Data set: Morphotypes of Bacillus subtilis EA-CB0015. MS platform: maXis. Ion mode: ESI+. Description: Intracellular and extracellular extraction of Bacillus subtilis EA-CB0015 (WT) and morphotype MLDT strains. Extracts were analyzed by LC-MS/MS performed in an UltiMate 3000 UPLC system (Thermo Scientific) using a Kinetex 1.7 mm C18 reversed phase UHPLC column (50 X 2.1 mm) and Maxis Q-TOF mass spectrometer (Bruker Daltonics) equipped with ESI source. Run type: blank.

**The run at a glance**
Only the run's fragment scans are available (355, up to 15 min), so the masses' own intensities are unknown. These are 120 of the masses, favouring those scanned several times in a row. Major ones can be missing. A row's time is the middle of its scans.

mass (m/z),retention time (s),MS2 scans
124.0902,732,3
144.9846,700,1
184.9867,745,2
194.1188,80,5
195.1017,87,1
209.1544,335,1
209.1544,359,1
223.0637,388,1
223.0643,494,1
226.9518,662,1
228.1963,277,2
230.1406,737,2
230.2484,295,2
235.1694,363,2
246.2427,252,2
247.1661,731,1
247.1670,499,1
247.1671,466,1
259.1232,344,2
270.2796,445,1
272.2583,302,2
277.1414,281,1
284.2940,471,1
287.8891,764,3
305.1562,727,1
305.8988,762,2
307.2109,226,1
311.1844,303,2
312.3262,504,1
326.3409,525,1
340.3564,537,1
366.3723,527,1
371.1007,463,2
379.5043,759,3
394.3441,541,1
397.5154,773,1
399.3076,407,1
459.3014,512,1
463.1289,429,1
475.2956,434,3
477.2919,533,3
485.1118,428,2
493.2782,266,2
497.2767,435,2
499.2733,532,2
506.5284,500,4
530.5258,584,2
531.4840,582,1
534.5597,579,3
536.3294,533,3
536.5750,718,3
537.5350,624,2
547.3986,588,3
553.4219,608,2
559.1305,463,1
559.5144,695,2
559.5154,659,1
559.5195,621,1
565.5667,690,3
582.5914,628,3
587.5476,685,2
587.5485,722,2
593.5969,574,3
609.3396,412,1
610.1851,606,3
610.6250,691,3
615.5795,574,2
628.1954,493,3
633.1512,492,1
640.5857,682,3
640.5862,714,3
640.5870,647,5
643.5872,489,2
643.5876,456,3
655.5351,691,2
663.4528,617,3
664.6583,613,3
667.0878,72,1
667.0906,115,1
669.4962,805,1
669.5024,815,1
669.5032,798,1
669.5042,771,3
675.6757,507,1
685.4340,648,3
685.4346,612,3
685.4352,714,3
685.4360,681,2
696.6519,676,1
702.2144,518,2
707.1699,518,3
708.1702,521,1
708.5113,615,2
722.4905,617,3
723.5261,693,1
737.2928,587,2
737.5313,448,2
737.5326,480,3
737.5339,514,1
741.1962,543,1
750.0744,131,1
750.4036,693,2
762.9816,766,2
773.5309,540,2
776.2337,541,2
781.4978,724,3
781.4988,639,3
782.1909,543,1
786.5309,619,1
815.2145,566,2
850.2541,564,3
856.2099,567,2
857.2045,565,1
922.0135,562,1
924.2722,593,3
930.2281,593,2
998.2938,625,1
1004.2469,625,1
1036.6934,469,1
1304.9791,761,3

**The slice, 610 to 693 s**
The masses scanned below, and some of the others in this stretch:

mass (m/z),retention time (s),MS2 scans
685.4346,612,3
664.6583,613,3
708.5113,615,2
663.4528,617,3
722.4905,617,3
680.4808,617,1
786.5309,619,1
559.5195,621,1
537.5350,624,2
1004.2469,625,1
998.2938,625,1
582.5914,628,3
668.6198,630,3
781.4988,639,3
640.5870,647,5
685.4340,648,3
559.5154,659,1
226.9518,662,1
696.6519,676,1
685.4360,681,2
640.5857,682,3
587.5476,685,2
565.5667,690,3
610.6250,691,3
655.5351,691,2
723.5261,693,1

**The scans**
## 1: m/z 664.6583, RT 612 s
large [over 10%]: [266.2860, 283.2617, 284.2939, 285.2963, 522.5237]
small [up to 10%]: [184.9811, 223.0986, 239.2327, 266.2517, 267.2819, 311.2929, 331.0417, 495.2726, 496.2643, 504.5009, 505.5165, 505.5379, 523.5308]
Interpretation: A weak lead: Cer 43:1;O2, C43H85NO3, [M+H]+. Estimated probability 0.55.
Fragment ions: 522.5237 = C34H68NO2+ | 505.5379 = C35H69O+ | 311.2929 = C20H39O2+ | 284.2939 = C18H38NO+ | 283.2617 = C18H35O2+ | 266.2860 = C18H36N+

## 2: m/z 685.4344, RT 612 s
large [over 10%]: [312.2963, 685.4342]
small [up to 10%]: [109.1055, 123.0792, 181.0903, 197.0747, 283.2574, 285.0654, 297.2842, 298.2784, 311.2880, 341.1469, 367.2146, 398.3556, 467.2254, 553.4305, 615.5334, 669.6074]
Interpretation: Best ion formula, uncertain: C42H63NaO4P+. Another ion of the same compound would help confirm this.

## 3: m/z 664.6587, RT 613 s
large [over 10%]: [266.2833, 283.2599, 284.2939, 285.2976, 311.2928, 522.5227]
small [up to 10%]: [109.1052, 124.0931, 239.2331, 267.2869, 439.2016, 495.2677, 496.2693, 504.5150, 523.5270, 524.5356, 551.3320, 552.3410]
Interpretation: A weak lead: Cer 43:1;O2, C43H85NO3, [M+H]+. Estimated probability 0.56.
Fragment ions: 522.5227 = C34H68NO2+ | 504.5150 = C34H66NO+ | 311.2928 = C20H39O2+ | 284.2939 = C18H38NO+ | 266.2833 = C18H36N+

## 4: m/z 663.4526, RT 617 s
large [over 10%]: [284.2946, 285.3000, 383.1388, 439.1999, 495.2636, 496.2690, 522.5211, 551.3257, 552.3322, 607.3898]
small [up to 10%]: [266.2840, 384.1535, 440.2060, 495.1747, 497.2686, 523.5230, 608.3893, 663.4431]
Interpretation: The ion is C42H64O4P+. This scan alone may not settle the call.

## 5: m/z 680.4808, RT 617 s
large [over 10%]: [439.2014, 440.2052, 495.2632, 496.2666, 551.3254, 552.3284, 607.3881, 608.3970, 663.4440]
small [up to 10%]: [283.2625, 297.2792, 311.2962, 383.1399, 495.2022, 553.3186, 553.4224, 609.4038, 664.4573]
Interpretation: Likely Tris(2,4-di-tert-butylphenyl)phosphate, CC(C)(C)c1ccc(OP(=O)(Oc2ccc(C(C)(C)C)cc2C(C)(C)C)Oc2ccc(C(C)(C)C)cc2C(C)(C)C)c(C(C)(C)C)c1 (C42H63O4P, [M+NH4]+). Estimated probability 0.76.
Ranked candidates for C42H63O4P [M+NH4]+: Tris(2,4-di-tert-butylphenyl)phosphate, CC(C)(C)c1ccc(OP(=O)(Oc2ccc(C(C)(C)C)cc2C(C)(C)C)Oc2ccc(C(C)(C)C)cc2C(C)(C)C)c(C(C)(C)C)c1: 0.76 | something else: 0.24
Fragment ions: 609.4038 = C38H58O4P+ | 607.3881 = C38H56O4P+ | 551.3254 = C34H48O4P+ | 495.2632 = C30H40O4P+ | 439.2014 = C26H32O4P+ | 383.1399 = C22H24O4P+

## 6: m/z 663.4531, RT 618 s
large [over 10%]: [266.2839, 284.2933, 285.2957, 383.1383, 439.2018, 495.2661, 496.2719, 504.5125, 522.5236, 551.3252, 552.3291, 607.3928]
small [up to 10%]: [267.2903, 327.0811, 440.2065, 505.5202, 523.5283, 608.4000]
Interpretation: Comes out with scan 5, and the two masses fit one molecule, C42H63O4P, as [M+NH4]+ there and [M+H]+ here. That would make the ion C42H64O4P+.

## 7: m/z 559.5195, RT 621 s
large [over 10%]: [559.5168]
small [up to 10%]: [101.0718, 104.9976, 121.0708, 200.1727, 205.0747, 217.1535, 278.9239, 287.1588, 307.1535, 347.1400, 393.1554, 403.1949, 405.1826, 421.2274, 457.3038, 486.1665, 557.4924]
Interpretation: The ion is C34H68N2NaO2+. Another ion of the same compound would help confirm this.

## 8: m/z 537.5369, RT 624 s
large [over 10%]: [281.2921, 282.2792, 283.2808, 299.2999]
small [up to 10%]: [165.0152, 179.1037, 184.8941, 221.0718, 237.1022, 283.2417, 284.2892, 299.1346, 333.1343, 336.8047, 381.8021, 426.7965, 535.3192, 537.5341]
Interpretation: Tentatively N-[2-(hexadecanoylamino)ethyl]hexadecanamide, CCCCCCCCCCCCCCCC(=O)NCCNC(=O)CCCCCCCCCCCCCCC or a related isomer (C34H68N2O2, [M+H]+). Estimated probability 0.59. Likely class: Fatty Acyls. This scan alone may not settle the call.
Fragment ions: 537.5341 = C34H69N2O2+ precursor | 282.2792 = C18H36NO+

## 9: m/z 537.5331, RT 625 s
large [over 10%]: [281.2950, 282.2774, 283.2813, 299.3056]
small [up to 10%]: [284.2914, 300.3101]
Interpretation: Tentatively N-[2-(hexadecanoylamino)ethyl]hexadecanamide, CCCCCCCCCCCCCCCC(=O)NCCNC(=O)CCCCCCCCCCCCCCC or a related isomer (C34H68N2O2, [M+H]+). Estimated probability 0.68. Likely class: Fatty Acyls.
Fragment ions: 299.3056 = C18H39N2O+ | 282.2774 = C18H36NO+ | 281.2950 = C18H37N2+

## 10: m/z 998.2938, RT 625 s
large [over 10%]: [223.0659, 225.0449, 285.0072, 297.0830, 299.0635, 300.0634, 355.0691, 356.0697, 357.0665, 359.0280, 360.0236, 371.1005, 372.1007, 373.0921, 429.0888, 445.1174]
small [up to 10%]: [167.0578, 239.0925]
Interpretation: Likely siloxane background ion. Estimated probability 0.95.

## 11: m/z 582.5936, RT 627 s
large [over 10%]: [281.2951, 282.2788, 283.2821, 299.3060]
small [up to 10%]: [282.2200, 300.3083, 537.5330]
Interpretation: Likely N-[2-(hexadecanoylamino)ethyl]octadecanamide, CCCCCCCCCCCCCCCCCC(=O)NCCNC(=O)CCCCCCCCCCCCCCC or a close isomer (C36H72N2O2, [M+NH4]+). Estimated probability 0.70.
Fragment ions: 299.3060 = C18H39N2O+ | 282.2788 = C18H36NO+ | 281.2951 = C18H37N2+

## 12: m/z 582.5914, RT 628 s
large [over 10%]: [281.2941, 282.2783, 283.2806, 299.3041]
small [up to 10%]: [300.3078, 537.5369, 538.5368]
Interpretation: Likely formula C36H72N2O2 ([M+NH4]+, ion C36H76N3O2+). Estimated probability 0.70.
Ranked candidates for C36H72N2O2 [M+NH4]+: N-[2-(hexadecanoylamino)ethyl]octadecanamide, CCCCCCCCCCCCCCCCCC(=O)NCCNC(=O)CCCCCCCCCCCCCCC: 0.48 | something else: 0.52
Fragment ions: 537.5369 = C34H69N2O2+ | 299.3041 = C18H39N2O+ | 282.2783 = C18H36NO+ | 281.2941 = C18H37N2+

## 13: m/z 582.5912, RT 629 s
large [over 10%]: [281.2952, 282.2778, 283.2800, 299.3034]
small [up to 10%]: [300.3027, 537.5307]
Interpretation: Likely N-[2-(hexadecanoylamino)ethyl]octadecanamide, CCCCCCCCCCCCCCCCCC(=O)NCCNC(=O)CCCCCCCCCCCCCCC or a close isomer (C36H72N2O2, [M+NH4]+). Estimated probability 0.71.
Fragment ions: 300.3027 = C17H38N3O+ | 282.2778 = C18H36NO+ | 281.2952 = C18H37N2+

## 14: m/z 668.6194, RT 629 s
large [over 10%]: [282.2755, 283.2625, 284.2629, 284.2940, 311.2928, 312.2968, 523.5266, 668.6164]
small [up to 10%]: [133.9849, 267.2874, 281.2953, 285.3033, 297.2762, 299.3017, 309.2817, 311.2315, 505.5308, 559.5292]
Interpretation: Best ion formula, uncertain: C41H82NO5+. Estimated probability 0.66.
Fragment ions: 668.6164 = C41H82NO5+ precursor | 523.5266 = C38H67+ | 311.2928 = C20H39O2+ | 284.2940 = C18H38NO+ | 283.2625 = C18H35O2+

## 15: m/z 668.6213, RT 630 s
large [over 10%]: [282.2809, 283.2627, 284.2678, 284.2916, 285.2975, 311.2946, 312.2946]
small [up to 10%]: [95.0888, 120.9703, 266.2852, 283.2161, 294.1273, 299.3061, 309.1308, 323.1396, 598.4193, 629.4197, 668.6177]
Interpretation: Best ion formula, uncertain: C41H82NO5+.
Fragment ions: 668.6177 = C41H82NO5+ precursor | 311.2946 = C20H39O2+ | 283.2627 = C18H35O2+ | 282.2809 = C18H36NO+

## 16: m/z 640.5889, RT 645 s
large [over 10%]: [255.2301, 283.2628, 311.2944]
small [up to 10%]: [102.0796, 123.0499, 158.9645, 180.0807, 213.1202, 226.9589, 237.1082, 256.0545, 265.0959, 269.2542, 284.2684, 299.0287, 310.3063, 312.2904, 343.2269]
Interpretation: Best ion formula, uncertain: C39H78NO5+.
Fragment ions: 312.2904 = C19H38NO2+ | 311.2944 = C20H39O2+ | 283.2628 = C18H35O2+

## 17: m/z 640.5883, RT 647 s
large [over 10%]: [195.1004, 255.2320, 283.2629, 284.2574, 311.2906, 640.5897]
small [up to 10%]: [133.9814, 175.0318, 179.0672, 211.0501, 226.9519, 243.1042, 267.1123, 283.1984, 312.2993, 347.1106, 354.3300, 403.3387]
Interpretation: Best ion formula, uncertain: C39H78NO5+. Estimated probability 0.60.
Fragment ions: 640.5897 = C39H78NO5+ precursor | 284.2574 = C17H34NO2+ | 283.2629 = C18H35O2+ | 255.2320 = C16H31O2+ | 195.1004 = C11H15O3+

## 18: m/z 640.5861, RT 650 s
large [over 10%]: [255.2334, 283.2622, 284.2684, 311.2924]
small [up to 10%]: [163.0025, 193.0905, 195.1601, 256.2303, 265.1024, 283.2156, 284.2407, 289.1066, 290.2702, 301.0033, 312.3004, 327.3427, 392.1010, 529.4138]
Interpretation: Best ion formula, uncertain: C39H78NO5+.
Fragment ions: 290.2702 = C16H36NO3+ | 284.2407 = C20H30N+ | 283.2622 = C18H35O2+ | 255.2334 = C16H31O2+

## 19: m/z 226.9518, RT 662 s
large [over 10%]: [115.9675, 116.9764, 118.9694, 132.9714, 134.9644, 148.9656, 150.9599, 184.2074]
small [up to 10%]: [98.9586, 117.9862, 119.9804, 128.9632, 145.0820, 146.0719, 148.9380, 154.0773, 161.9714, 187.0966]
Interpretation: Likely salt cluster ion. Estimated probability 0.80.

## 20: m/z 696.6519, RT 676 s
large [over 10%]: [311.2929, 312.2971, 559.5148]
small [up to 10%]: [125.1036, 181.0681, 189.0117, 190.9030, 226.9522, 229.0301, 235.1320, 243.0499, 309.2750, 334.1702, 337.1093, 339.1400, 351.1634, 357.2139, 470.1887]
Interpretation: Best ion formula, uncertain: C43H86NO5+. Estimated probability 0.60.
Ranked candidates for C43H86NO5 [M]+: 2-hydroxyethyl-methyl-bis(2-octadecanoyloxyethyl)azanium, CCCCCCCCCCCCCCCCCC(=O)OCC[N+](C)(CCO)CCOC(=O)CCCCCCCCCCCCCCCCC: 0.14 | something else: 0.86
Fragment ions: 311.2929 = C20H39O2+ | 235.1320 = C14H19O3+

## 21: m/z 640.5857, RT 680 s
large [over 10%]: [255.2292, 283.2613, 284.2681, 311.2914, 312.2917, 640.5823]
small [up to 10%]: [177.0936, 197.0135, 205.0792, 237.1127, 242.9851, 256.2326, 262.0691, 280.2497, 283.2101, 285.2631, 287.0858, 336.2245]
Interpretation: Best ion formula, uncertain: C39H78NO5+. This scan alone may not settle the call.

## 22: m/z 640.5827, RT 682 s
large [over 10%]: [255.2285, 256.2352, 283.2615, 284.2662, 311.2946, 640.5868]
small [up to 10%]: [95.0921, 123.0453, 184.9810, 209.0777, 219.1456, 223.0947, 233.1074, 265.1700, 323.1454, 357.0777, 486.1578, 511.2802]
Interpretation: Best ion formula, uncertain: C39H78NO5+.
Fragment ions: 640.5868 = C39H78NO5+ precursor | 311.2946 = C20H39O2+ | 283.2615 = C18H35O2+

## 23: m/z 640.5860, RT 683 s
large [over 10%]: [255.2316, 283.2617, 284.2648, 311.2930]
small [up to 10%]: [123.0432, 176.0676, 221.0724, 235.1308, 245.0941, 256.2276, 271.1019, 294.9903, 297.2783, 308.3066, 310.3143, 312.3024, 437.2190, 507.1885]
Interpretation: Best ion formula, uncertain: C39H78NO5+.
Fragment ions: 311.2930 = C20H39O2+ | 297.2783 = C19H37O2+ | 283.2617 = C18H35O2+ | 256.2276 = C15H30NO2+ | 255.2316 = C16H31O2+

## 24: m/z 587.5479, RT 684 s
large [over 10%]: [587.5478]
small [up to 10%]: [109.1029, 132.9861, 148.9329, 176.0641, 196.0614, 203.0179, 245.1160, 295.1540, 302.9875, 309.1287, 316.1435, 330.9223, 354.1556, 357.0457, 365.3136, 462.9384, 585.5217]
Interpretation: The ion is C36H72N2NaO2+. Another ion of the same compound would help confirm this.

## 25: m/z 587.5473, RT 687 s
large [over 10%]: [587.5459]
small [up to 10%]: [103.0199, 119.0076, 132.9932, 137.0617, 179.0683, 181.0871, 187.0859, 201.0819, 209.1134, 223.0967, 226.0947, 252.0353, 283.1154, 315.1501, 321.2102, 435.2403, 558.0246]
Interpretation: The ion is C36H72N2NaO2+. Another ion of the same compound would help confirm this.

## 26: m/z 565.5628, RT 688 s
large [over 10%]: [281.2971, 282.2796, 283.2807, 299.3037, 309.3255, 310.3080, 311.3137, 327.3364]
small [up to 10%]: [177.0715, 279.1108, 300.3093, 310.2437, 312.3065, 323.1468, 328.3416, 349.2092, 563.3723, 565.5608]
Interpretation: The ion is C36H73N2O2+. This scan alone may not settle the call.

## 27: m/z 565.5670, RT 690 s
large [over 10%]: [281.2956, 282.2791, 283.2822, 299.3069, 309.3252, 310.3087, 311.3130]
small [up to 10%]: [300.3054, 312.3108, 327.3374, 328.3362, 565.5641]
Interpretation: Likely N-[2-(hexadecanoylamino)ethyl]octadecanamide, CCCCCCCCCCCCCCCCCC(=O)NCCNC(=O)CCCCCCCCCCCCCCC or a close isomer (C36H72N2O2, [M+H]+). Estimated probability 0.73. Likely class: Fatty Acyls.
Fragment ions: 565.5641 = C36H73N2O2+ precursor | 327.3374 = C20H43N2O+ | 310.3087 = C20H40NO+ | 309.3252 = C20H41N2+ | 299.3069 = C18H39N2O+ | 282.2791 = C18H36NO+ | 281.2956 = C18H37N2+

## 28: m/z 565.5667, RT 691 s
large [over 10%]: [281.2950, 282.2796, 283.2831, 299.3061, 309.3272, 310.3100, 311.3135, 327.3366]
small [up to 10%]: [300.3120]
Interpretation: Likely N-[2-(hexadecanoylamino)ethyl]octadecanamide, CCCCCCCCCCCCCCCCCC(=O)NCCNC(=O)CCCCCCCCCCCCCCC or a close isomer (C36H72N2O2, [M+H]+). Estimated probability 0.73. Likely class: Fatty Acyls.
Fragment ions: 327.3366 = C20H43N2O+ | 310.3100 = C20H40NO+ | 309.3272 = C20H41N2+ | 299.3061 = C18H39N2O+ | 282.2796 = C18H36NO+ | 281.2950 = C18H37N2+

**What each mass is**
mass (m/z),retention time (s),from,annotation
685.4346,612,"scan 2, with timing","probably [M+Na]+ of the molecule that gives 680.4808 (likely Tris(2,4-di-tert-butylphenyl)phosphate), usually a lab contaminant"
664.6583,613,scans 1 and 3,"tentatively Cer 43:1;O2, C43H85NO3 [M+H]+"
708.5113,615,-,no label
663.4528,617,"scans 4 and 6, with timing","probably [M+H]+ of the molecule that gives 680.4808 (likely Tris(2,4-di-tert-butylphenyl)phosphate), usually a lab contaminant"
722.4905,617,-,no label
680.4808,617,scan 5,"likely Tris(2,4-di-tert-butylphenyl)phosphate, C42H63O4P [M+NH4]+, usually a lab contaminant"
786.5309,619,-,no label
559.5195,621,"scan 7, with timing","probably [M+Na]+ of the molecule that gives 537.5350 (tentatively N-[2-(hexadecanoylamino)ethyl]hexadecanamide or an isomer), usually a lab contaminant"
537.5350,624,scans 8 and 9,"tentatively N-[2-(hexadecanoylamino)ethyl]hexadecanamide or an isomer, C34H68N2O2 [M+H]+, usually a lab contaminant"
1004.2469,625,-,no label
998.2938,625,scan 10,probably a siloxane background ion
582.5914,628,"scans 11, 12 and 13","likely N-[2-(hexadecanoylamino)ethyl]octadecanamide or an isomer, C36H72N2O2 [M+NH4]+, usually a lab contaminant"
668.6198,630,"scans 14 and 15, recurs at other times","tentatively C41H82NO5+ (perhaps background, or a peak's tail)"
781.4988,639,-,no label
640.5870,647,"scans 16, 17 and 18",tentatively C39H78NO5+
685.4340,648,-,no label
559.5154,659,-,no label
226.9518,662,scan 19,probably a salt cluster ion
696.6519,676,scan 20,tentatively C43H86NO5+
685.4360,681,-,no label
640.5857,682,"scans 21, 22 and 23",tentatively C39H78NO5+
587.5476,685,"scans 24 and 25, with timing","probably [M+Na]+ of the molecule that gives 565.5667 (likely N-[2-(hexadecanoylamino)ethyl]octadecanamide or an isomer), usually a lab contaminant"
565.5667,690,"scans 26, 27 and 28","likely N-[2-(hexadecanoylamino)ethyl]octadecanamide or an isomer, C36H72N2O2 [M+H]+, usually a lab contaminant"
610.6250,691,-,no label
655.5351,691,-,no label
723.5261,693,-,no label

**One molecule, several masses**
- At 617 s, 3 masses probably come from one molecule, likely Tris(2,4-di-tert-butylphenyl)phosphate (C42H63O4P), usually a lab contaminant: 680.4808 [M+NH4]+, 663.4528 [M+H]+ and 685.4346 [M+Na]+.
- At 624 s, 2 masses probably come from one molecule, tentatively N-[2-(hexadecanoylamino)ethyl]hexadecanamide or an isomer (C34H68N2O2), usually a lab contaminant: 537.5350 [M+H]+ and 559.5195 [M+Na]+.
- At 690 s, 2 masses probably come from one molecule, likely N-[2-(hexadecanoylamino)ethyl]octadecanamide or an isomer (C36H72N2O2), usually a lab contaminant: 565.5667 [M+H]+ and 587.5476 [M+Na]+.